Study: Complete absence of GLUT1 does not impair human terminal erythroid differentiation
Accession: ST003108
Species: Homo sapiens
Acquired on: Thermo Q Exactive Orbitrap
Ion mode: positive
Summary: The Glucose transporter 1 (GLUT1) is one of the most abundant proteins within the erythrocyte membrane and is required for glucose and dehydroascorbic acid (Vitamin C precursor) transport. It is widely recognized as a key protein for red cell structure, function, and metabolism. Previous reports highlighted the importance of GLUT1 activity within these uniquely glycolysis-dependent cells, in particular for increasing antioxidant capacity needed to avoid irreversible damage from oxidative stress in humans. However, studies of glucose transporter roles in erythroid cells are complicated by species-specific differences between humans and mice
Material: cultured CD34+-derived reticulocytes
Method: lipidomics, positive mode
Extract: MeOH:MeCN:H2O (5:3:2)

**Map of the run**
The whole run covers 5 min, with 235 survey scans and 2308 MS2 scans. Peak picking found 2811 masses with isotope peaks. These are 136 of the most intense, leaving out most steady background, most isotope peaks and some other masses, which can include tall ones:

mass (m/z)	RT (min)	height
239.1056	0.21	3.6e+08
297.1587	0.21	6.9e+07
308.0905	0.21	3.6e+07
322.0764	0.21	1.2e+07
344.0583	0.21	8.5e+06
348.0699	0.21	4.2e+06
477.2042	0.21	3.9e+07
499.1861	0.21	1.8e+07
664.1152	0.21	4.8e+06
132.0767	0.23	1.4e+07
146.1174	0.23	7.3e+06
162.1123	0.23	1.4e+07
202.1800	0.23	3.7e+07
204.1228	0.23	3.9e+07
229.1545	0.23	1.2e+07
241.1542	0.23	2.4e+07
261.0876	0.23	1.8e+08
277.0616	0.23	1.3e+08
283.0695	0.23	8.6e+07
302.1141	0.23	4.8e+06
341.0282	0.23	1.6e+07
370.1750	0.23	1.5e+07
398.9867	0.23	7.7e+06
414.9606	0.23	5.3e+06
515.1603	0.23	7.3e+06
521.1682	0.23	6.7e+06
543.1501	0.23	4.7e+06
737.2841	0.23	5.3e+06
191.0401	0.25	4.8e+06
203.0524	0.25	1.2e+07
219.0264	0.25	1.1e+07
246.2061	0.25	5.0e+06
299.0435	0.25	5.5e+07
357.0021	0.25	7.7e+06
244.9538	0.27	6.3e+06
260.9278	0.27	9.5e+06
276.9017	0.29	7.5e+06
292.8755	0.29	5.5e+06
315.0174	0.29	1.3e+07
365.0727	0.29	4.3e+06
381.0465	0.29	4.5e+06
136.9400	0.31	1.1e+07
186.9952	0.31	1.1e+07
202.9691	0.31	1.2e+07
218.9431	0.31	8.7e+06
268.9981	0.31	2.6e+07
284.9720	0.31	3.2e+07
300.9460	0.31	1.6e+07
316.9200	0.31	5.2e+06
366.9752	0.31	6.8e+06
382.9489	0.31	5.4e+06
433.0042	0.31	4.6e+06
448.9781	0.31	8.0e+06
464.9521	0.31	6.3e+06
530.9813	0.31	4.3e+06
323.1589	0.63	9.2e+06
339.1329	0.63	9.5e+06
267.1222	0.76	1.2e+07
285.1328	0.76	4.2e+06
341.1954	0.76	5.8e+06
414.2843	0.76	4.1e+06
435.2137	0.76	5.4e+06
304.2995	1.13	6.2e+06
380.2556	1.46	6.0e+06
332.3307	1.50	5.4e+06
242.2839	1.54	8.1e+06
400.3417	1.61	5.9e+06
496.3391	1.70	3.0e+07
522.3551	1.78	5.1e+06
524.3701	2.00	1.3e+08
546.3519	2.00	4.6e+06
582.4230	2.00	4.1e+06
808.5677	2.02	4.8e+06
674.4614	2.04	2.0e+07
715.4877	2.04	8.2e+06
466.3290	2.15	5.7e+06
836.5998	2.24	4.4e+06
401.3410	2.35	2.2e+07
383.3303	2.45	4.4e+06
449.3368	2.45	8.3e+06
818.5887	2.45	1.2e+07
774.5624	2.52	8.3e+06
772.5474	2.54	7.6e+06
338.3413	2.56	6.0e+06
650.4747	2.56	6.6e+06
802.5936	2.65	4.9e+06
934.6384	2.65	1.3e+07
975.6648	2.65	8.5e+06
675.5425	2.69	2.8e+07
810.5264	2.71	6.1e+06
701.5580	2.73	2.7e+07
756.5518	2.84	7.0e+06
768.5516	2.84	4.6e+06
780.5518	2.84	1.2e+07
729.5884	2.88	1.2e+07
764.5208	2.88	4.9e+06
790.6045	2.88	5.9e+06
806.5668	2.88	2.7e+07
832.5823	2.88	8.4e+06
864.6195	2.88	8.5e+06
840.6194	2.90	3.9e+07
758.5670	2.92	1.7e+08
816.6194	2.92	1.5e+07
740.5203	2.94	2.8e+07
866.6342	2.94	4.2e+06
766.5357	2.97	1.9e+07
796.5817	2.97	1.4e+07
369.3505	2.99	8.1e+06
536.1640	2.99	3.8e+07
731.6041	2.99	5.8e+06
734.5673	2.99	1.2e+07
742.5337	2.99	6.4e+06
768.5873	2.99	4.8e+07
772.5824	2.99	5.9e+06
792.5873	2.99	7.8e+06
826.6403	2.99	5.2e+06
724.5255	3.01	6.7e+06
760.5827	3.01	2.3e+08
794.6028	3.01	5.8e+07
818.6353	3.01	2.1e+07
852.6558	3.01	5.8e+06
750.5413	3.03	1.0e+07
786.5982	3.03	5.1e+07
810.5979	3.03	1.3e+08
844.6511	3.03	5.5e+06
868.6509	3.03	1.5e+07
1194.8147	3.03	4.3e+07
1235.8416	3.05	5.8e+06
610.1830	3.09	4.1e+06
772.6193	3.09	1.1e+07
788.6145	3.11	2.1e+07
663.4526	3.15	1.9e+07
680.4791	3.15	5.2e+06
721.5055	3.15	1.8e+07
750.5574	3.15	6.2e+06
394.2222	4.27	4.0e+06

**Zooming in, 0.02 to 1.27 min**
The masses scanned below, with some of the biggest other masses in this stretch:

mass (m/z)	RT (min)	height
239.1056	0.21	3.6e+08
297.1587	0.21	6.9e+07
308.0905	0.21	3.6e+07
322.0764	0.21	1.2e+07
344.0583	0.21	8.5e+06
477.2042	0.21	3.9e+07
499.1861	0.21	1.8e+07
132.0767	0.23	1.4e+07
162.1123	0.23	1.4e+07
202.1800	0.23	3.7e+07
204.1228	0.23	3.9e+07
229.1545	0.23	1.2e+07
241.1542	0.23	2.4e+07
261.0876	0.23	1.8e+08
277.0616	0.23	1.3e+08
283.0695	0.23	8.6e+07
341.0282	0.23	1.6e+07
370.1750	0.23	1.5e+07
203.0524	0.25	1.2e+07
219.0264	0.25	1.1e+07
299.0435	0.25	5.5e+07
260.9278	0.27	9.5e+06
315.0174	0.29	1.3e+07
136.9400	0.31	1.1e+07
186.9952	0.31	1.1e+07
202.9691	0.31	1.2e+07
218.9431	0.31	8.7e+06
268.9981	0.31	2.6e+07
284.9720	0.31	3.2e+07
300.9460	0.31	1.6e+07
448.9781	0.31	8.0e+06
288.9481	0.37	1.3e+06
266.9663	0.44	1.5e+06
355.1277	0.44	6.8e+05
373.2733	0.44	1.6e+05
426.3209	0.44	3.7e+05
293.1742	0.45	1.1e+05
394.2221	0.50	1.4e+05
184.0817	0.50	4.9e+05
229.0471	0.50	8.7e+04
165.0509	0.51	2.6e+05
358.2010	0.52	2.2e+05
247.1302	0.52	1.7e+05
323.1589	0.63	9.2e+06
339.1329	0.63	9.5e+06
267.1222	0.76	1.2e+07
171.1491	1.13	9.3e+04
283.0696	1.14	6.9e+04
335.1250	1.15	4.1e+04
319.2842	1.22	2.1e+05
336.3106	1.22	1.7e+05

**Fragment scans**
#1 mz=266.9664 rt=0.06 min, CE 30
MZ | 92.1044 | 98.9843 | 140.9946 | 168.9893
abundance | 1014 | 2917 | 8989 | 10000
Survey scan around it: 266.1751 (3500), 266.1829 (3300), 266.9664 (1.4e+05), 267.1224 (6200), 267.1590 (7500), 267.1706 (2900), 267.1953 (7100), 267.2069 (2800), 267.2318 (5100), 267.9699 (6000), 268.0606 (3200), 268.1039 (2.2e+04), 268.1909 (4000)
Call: Tentatively 2,3-Bisphosphoglyceric acid, O=C(O)C(COP(=O)(O)O)OP(=O)(O)O (C3H8O10P2, [M+H]+). Class: Organic phosphonic acids and derivatives.
Possible structures for C3H8O10P2 [M+H]+ (probability):
2,3-Bisphosphoglyceric acid, O=C(O)C(COP(=O)(O)O)OP(=O)(O)O, p=0.58
1,3-Bisphosphoglyceric acid, O=C(OP(=O)(O)O)C(O)COP(=O)(O)O, p=0.09
(1,2-dihydroxy-3-oxo-3-phosphonooxypropyl)phosphonic acid, O=C(OP(=O)(O)O)C(O)C(O)P(=O)(O)O, p=0.03
other, p=0.30
Annotated peaks:
98.9843 = H4O4P+
140.9946 = C2H6O5P+
168.9893 = C3H6O6P+ (H3PO4 lost)

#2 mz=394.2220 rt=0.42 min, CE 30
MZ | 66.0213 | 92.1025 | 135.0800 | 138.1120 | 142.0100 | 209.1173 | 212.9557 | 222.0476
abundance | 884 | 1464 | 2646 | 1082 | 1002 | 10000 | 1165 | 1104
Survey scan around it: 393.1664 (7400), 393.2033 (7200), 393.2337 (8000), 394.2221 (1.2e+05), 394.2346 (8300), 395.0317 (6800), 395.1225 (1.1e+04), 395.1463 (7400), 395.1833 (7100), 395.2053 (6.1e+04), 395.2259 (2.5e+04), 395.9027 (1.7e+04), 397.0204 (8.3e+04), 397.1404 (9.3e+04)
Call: [M+NH4]+ of C21H28O6, probably Bisphenol A bis(2,3-dihydroxypropyl) ether, CC(C)(c1ccc(OCC(O)CO)cc1)c1ccc(OCC(O)CO)cc1. A better scan would help confirm this.
Possible structures for C21H28O6 [M+NH4]+ (probability):
Bisphenol A bis(2,3-dihydroxypropyl) ether, CC(C)(c1ccc(OCC(O)CO)cc1)c1ccc(OCC(O)CO)cc1, p=0.78
other, p=0.22
Annotated peaks:
135.0800 = C9H11O+
209.1173 = C12H17O3+ (piece *C(C)(C)c1ccc(OCC(O)CO)cc1)

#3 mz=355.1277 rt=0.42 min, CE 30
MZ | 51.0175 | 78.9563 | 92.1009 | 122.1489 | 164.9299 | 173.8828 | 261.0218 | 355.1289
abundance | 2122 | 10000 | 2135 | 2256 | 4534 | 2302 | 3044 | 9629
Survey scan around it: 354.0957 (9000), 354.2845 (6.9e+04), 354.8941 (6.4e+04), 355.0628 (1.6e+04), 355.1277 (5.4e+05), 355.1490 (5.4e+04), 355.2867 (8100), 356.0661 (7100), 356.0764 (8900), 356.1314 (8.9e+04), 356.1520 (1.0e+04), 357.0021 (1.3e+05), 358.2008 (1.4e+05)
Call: Ion formula probably C17H25KNaO4+. This ion alone may not settle the call. Much of the strong signal is not assigned to this ion.

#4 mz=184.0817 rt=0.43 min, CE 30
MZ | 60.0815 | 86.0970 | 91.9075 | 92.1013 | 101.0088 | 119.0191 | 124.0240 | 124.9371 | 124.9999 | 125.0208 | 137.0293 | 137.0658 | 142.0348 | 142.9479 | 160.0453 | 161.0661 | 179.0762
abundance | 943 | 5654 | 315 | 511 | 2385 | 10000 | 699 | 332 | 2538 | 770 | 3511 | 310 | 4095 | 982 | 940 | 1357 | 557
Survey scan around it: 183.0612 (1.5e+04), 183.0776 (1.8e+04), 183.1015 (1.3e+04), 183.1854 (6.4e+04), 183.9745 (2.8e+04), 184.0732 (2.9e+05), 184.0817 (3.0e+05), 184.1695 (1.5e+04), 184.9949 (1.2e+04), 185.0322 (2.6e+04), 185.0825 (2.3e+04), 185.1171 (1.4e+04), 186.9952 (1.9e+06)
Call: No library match. Formula: undetermined. Mass differences fit C3H6 to 142.0348. The spectrum may be mixed.

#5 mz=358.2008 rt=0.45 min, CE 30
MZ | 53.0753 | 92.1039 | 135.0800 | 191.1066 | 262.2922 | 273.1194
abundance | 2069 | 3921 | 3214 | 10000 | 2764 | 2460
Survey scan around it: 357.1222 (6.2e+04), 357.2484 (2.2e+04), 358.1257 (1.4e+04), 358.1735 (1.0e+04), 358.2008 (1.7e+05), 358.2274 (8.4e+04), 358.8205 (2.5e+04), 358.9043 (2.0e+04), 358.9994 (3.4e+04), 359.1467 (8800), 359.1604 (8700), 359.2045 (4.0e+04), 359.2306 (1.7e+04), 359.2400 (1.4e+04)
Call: Tentatively Bisphenol A diglycidyl ether, CC(C)(c1ccc(OCC2CO2)cc1)c1ccc(OCC2CO2)cc1 (C21H24O4, [M+NH4]+). Class: Benzene and substituted derivatives.
Possible structures for C21H24O4 [M+NH4]+ (probability):
Bisphenol A diglycidyl ether, CC(C)(c1ccc(OCC2CO2)cc1)c1ccc(OCC2CO2)cc1, p=0.70
[4-[2-(4-propanoyloxyphenyl)propan-2-yl]phenyl] propanoate, CCC(=O)Oc1ccc(C(C)(C)c2ccc(OC(=O)CC)cc2)cc1, p=0.05
other, p=0.25
Annotated peaks:
135.0800 = C9H11O+
191.1066 = C12H15O2+

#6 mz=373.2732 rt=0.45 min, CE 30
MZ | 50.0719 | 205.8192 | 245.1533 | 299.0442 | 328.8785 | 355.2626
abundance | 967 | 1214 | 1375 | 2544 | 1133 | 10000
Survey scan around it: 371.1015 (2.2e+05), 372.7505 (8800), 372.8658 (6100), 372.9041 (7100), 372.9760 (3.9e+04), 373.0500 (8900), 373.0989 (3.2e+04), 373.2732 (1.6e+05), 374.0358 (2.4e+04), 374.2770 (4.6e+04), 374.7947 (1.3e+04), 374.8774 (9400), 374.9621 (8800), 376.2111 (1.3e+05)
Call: Ion formula probably C24H37O3+.

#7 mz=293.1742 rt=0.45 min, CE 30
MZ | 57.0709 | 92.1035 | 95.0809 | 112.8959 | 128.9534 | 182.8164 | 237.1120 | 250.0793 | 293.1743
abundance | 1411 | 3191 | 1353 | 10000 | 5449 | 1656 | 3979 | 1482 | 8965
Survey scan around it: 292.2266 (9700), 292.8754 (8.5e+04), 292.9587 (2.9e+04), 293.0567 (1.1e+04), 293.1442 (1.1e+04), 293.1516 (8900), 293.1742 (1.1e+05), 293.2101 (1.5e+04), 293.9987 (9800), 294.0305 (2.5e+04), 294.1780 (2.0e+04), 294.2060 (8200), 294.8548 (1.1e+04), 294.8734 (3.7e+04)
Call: Ion formula probably C17H25O4+. This ion alone may not settle the call. Much of the strong signal is not assigned to this ion. The spectrum may be mixed.

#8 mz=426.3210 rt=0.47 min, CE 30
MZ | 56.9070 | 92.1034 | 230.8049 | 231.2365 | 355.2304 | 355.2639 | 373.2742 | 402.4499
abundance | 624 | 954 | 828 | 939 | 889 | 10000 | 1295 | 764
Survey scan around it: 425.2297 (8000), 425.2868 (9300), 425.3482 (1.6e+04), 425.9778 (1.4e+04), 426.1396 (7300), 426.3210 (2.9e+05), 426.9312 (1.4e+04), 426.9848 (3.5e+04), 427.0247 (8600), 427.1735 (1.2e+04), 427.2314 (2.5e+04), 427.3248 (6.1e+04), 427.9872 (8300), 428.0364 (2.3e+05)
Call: Tentatively cholic acid, CC(CCC(=O)O)C1CCC2C3C(O)CC4CC(O)CCC4(C)C3CC(O)C12C (C24H40O5, [M+NH4]+). Class: Steroids and steroid derivatives. A better scan would help confirm this.
Possible structures for C24H40O5 [M+NH4]+ (probability):
cholic acid, CC(CCC(=O)O)C1CCC2C3C(O)CC4CC(O)CCC4(C)C3CC(O)C12C, p=0.60
avicholic acid, CC(CCC(=O)O)C1C(O)CC2C3C(O)CC4CC(O)CCC4(C)C3CCC21C, p=0.04
other, p=0.36
Annotated peaks:
355.2639 = C24H35O2+
373.2742 = C24H37O3+ (2 H2O + NH3 lost)

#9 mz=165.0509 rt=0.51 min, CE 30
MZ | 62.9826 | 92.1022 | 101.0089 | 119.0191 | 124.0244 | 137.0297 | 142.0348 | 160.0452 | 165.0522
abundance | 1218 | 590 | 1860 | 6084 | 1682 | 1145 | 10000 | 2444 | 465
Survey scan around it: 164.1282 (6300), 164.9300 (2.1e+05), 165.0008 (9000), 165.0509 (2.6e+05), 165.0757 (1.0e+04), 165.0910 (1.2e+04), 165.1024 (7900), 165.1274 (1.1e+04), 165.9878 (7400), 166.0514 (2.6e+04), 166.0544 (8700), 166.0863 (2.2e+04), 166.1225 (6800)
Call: Likely magnesium adduct ion: MgC6H9N2O2+. The spectrum may be mixed.

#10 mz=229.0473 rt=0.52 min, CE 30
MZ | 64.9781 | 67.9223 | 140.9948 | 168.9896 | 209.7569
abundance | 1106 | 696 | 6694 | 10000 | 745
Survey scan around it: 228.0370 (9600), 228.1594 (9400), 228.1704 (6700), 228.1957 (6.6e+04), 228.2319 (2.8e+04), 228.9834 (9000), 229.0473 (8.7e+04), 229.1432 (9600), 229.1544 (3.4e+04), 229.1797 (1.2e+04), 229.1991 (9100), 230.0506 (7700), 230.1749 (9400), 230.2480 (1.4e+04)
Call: Ion formula probably C6H14O7P+. A better scan would help confirm this. The spectrum may be mixed.
Annotated peaks:
140.9948 = C2H6O5P+ (C4H8O2 lost)
168.9896 = C3H6O6P+ (C3H8O lost)

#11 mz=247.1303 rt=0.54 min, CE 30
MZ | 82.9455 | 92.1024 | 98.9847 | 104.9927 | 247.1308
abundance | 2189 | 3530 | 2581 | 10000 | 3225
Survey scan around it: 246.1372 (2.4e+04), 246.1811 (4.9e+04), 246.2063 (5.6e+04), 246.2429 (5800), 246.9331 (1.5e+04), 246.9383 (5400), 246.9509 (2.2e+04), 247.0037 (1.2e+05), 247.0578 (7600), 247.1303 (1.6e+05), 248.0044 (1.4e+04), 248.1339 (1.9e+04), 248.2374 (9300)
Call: Ion formula probably C13H20NaO3+. Much of the strong signal is not assigned to this ion. The spectrum may be mixed.

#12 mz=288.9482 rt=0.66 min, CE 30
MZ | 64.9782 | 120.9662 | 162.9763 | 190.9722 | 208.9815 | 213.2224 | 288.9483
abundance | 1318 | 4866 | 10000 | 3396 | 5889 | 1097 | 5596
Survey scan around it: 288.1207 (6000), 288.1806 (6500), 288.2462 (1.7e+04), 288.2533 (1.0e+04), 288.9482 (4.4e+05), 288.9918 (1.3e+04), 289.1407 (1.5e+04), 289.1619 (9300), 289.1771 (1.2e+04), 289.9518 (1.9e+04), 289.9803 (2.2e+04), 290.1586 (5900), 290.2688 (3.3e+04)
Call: This mass peaks at the same time as that of scan 1, and the two masses fit one molecule, C3H8O10P2, as [M+H]+ there and [M+Na]+ here. [M+Na]+ of C3H8O10P2, probably 2,3-Bisphosphoglyceric acid, O=C(O)C(COP(=O)(O)O)OP(=O)(O)O. This ion alone may not settle the call.
Annotated peaks:
162.9763 = C2H5NaO5P+
190.9722 = C3H5NaO6P+ (H3PO4 lost)
288.9483 = precursor

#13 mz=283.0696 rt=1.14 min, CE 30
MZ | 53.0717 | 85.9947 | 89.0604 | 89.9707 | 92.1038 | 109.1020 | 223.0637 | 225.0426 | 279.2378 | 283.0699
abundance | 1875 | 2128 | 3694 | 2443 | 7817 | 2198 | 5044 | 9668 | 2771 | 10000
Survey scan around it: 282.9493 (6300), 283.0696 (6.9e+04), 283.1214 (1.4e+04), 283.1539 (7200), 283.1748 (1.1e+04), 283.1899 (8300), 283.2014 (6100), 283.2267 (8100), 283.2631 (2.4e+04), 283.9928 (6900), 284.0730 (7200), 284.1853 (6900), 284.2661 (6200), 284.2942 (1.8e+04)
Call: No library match. Formula: undetermined. The spectrum may be mixed.

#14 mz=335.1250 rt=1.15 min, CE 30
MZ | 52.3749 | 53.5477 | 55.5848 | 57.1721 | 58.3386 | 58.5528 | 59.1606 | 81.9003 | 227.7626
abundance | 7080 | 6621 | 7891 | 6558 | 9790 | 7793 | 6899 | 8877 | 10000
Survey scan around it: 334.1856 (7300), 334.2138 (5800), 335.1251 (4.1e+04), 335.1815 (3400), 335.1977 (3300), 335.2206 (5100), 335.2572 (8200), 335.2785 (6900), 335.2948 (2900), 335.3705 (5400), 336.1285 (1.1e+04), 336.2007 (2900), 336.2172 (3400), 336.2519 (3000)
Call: The ion is C19H20NaO4+. This ion alone may not settle the call. Much of the strong signal is not assigned to this ion.

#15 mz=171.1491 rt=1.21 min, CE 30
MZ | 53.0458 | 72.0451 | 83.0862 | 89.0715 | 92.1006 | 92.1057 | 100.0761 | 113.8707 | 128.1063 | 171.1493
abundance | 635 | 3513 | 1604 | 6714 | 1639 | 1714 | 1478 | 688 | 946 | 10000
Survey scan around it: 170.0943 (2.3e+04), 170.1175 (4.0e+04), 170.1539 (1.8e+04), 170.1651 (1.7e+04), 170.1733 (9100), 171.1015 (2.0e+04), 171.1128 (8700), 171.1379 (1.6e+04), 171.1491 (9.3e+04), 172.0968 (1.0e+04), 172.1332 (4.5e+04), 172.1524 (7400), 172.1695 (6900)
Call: Tentatively 3-Cyclohexyl-1,1-dimethylurea, CN(C)C(=O)NC1CCCCC1 (C9H18N2O, [M+H]+).
Possible structures for C9H18N2O [M+H]+ (probability):
3-Cyclohexyl-1,1-dimethylurea, CN(C)C(=O)NC1CCCCC1, p=0.51
other, p=0.49
Annotated peaks:
72.0451 = C3H6NO+ (C6H13N lost)
83.0862 = C6H11+ (C3H8N2O lost)
89.0715 = C3H9N2O+ (C6H10 lost)
100.0761 = C5H10NO+ (C4H9N lost)
171.1493 = precursor

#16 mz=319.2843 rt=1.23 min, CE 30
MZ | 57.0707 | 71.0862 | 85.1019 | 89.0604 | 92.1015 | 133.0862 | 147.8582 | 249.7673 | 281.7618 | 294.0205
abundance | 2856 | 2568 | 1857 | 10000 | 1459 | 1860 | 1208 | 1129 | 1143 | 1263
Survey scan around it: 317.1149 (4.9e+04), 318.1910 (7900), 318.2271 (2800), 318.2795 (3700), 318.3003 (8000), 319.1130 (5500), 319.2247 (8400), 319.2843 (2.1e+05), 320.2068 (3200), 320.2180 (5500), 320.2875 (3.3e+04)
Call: [M+H]+ of C18H38O4; a weak lead is Triethylene Glycol Monododecyl Ether, CCCCCCCCCCCCOCCOCCOCCO or something close to it. Class: Organooxygen compounds.
Annotated peaks:
57.0707 = C4H9+
71.0862 = C5H11+
85.1019 = C6H13+

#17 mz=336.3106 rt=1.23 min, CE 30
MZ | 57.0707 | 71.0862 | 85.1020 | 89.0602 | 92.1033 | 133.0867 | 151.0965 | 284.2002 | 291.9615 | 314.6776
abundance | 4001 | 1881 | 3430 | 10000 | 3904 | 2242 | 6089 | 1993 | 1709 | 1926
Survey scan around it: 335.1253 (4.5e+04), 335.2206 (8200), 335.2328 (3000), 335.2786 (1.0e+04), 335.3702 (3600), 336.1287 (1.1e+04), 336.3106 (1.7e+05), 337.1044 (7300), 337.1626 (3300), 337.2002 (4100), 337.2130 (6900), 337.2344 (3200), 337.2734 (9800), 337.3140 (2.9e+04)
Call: Comes out with scan 16, and together they fit one molecule, C18H38O4, as [M+H]+ there and [M+NH4]+ here. [M+NH4]+ of C18H38O4; a weak lead is Triethylene Glycol Monododecyl Ether, CCCCCCCCCCCCOCCOCCOCCO or something close to it. Class: Organooxygen compounds.
Annotated peaks:
57.0707 = C4H9+
71.0862 = C5H11+
85.1020 = C6H13+
151.0965 = C6H15O4+

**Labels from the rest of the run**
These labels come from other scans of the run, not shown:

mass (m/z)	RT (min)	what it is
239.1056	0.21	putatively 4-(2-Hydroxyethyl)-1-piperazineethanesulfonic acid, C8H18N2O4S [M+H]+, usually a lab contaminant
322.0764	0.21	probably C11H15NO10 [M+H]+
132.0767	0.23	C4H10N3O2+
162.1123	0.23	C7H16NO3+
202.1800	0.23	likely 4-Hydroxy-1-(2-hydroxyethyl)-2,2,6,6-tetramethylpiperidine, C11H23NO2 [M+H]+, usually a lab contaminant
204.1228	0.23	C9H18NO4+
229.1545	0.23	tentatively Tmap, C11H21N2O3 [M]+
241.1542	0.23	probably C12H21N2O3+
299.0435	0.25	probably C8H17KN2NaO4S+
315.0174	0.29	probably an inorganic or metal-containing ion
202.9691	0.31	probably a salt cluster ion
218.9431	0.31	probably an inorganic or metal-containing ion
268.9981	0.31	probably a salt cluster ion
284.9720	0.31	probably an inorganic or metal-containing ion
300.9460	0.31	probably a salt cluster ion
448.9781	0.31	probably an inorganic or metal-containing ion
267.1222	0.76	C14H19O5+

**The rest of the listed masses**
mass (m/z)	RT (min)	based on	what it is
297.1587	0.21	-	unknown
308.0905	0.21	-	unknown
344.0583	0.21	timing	probably [M+Na]+ of the molecule that gives 322.0764 (C11H15NO10)
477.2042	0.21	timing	probably [2M+H]+ of the molecule that gives 239.1056 (C8H18N2O4S), usually a lab contaminant
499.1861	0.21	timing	probably [2M+Na]+ of the molecule that gives 239.1056 (C8H18N2O4S), usually a lab contaminant
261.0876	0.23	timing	probably [M+Na]+ of the molecule that gives 239.1056 (C8H18N2O4S), usually a lab contaminant
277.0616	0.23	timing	probably [M+K]+ of the molecule that gives 239.1056 (C8H18N2O4S), usually a lab contaminant
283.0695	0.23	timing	probably [M+2Na-H]+ of the molecule that gives 239.1056 (C8H18N2O4S), usually a lab contaminant
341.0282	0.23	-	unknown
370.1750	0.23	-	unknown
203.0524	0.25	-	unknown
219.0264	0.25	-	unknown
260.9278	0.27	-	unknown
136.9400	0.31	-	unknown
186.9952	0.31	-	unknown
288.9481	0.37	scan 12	likely 2,3-Bisphosphoglyceric acid, C3H8O10P2 [M+Na]+
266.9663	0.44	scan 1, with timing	probably [M+H]+ of the molecule that gives 288.9481 (likely 2,3-Bisphosphoglyceric acid)
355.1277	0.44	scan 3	tentatively C17H25KNaO4+ (the spectrum may be mixed)
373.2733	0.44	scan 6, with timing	probably [M+H-2H2O]+ of the molecule that gives 426.3209 (tentatively cholic acid)
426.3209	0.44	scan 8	tentatively cholic acid, C24H40O5 [M+NH4]+
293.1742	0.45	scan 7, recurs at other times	tentatively C17H25O4+ (the spectrum may be mixed) (perhaps background, or a peak's tail)
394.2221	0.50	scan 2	likely Bisphenol A bis(2,3-dihydroxypropyl) ether, C21H28O6 [M+NH4]+, usually a lab contaminant
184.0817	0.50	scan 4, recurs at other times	unknown (perhaps background, or a peak's tail)
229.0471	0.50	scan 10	tentatively C6H14O7P+ (the spectrum may be mixed)
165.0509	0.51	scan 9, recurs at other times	probably a magnesium adduct ion (perhaps background, or a peak's tail)
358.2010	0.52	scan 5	tentatively Bisphenol A diglycidyl ether, C21H24O4 [M+NH4]+, usually a lab contaminant
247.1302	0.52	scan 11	tentatively C13H20NaO3+ (the spectrum may be mixed)
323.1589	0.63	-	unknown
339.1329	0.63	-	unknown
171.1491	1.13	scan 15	tentatively 3-Cyclohexyl-1,1-dimethylurea, C9H18N2O [M+H]+
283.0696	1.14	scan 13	unknown
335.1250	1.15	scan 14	probably C19H20NaO4+ (the spectrum may be mixed)
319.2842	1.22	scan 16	tentatively Triethylene Glycol Monododecyl Ether or an isomer, C18H38O4 [M+H]+, usually a lab contaminant
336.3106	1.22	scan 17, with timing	probably [M+NH4]+ of the molecule that gives 319.2842 (tentatively Triethylene Glycol Monododecyl Ether or an isomer), usually a lab contaminant

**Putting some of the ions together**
- At 0.21 min, 6 masses probably come from one molecule, putatively 4-(2-Hydroxyethyl)-1-piperazineethanesulfonic acid (C8H18N2O4S), usually a lab contaminant: 239.1056 [M+H]+, 261.0876 [M+Na]+, 277.0616 [M+K]+, 283.0695 [M+2Na-H]+, 477.2042 [2M+H]+ and 499.1861 [2M+Na]+.
- At 0.21 min, 2 masses probably come from one molecule, C11H15NO10: 322.0764 [M+H]+ and 344.0583 [M+Na]+.
- At 0.37 min, 2 masses probably come from one molecule, likely 2,3-Bisphosphoglyceric acid (C3H8O10P2): 288.9481 [M+Na]+ and 266.9663 [M+H]+.
- At 0.44 min, 2 masses probably come from one molecule, tentatively cholic acid (C24H40O5): 426.3209 [M+NH4]+ and 373.2733 [M+H-2H2O]+.
- At 1.22 min, 2 masses probably come from one molecule, tentatively Triethylene Glycol Monododecyl Ether or an isomer (C18H38O4), usually a lab contaminant: 319.2842 [M+H]+ and 336.3106 [M+NH4]+.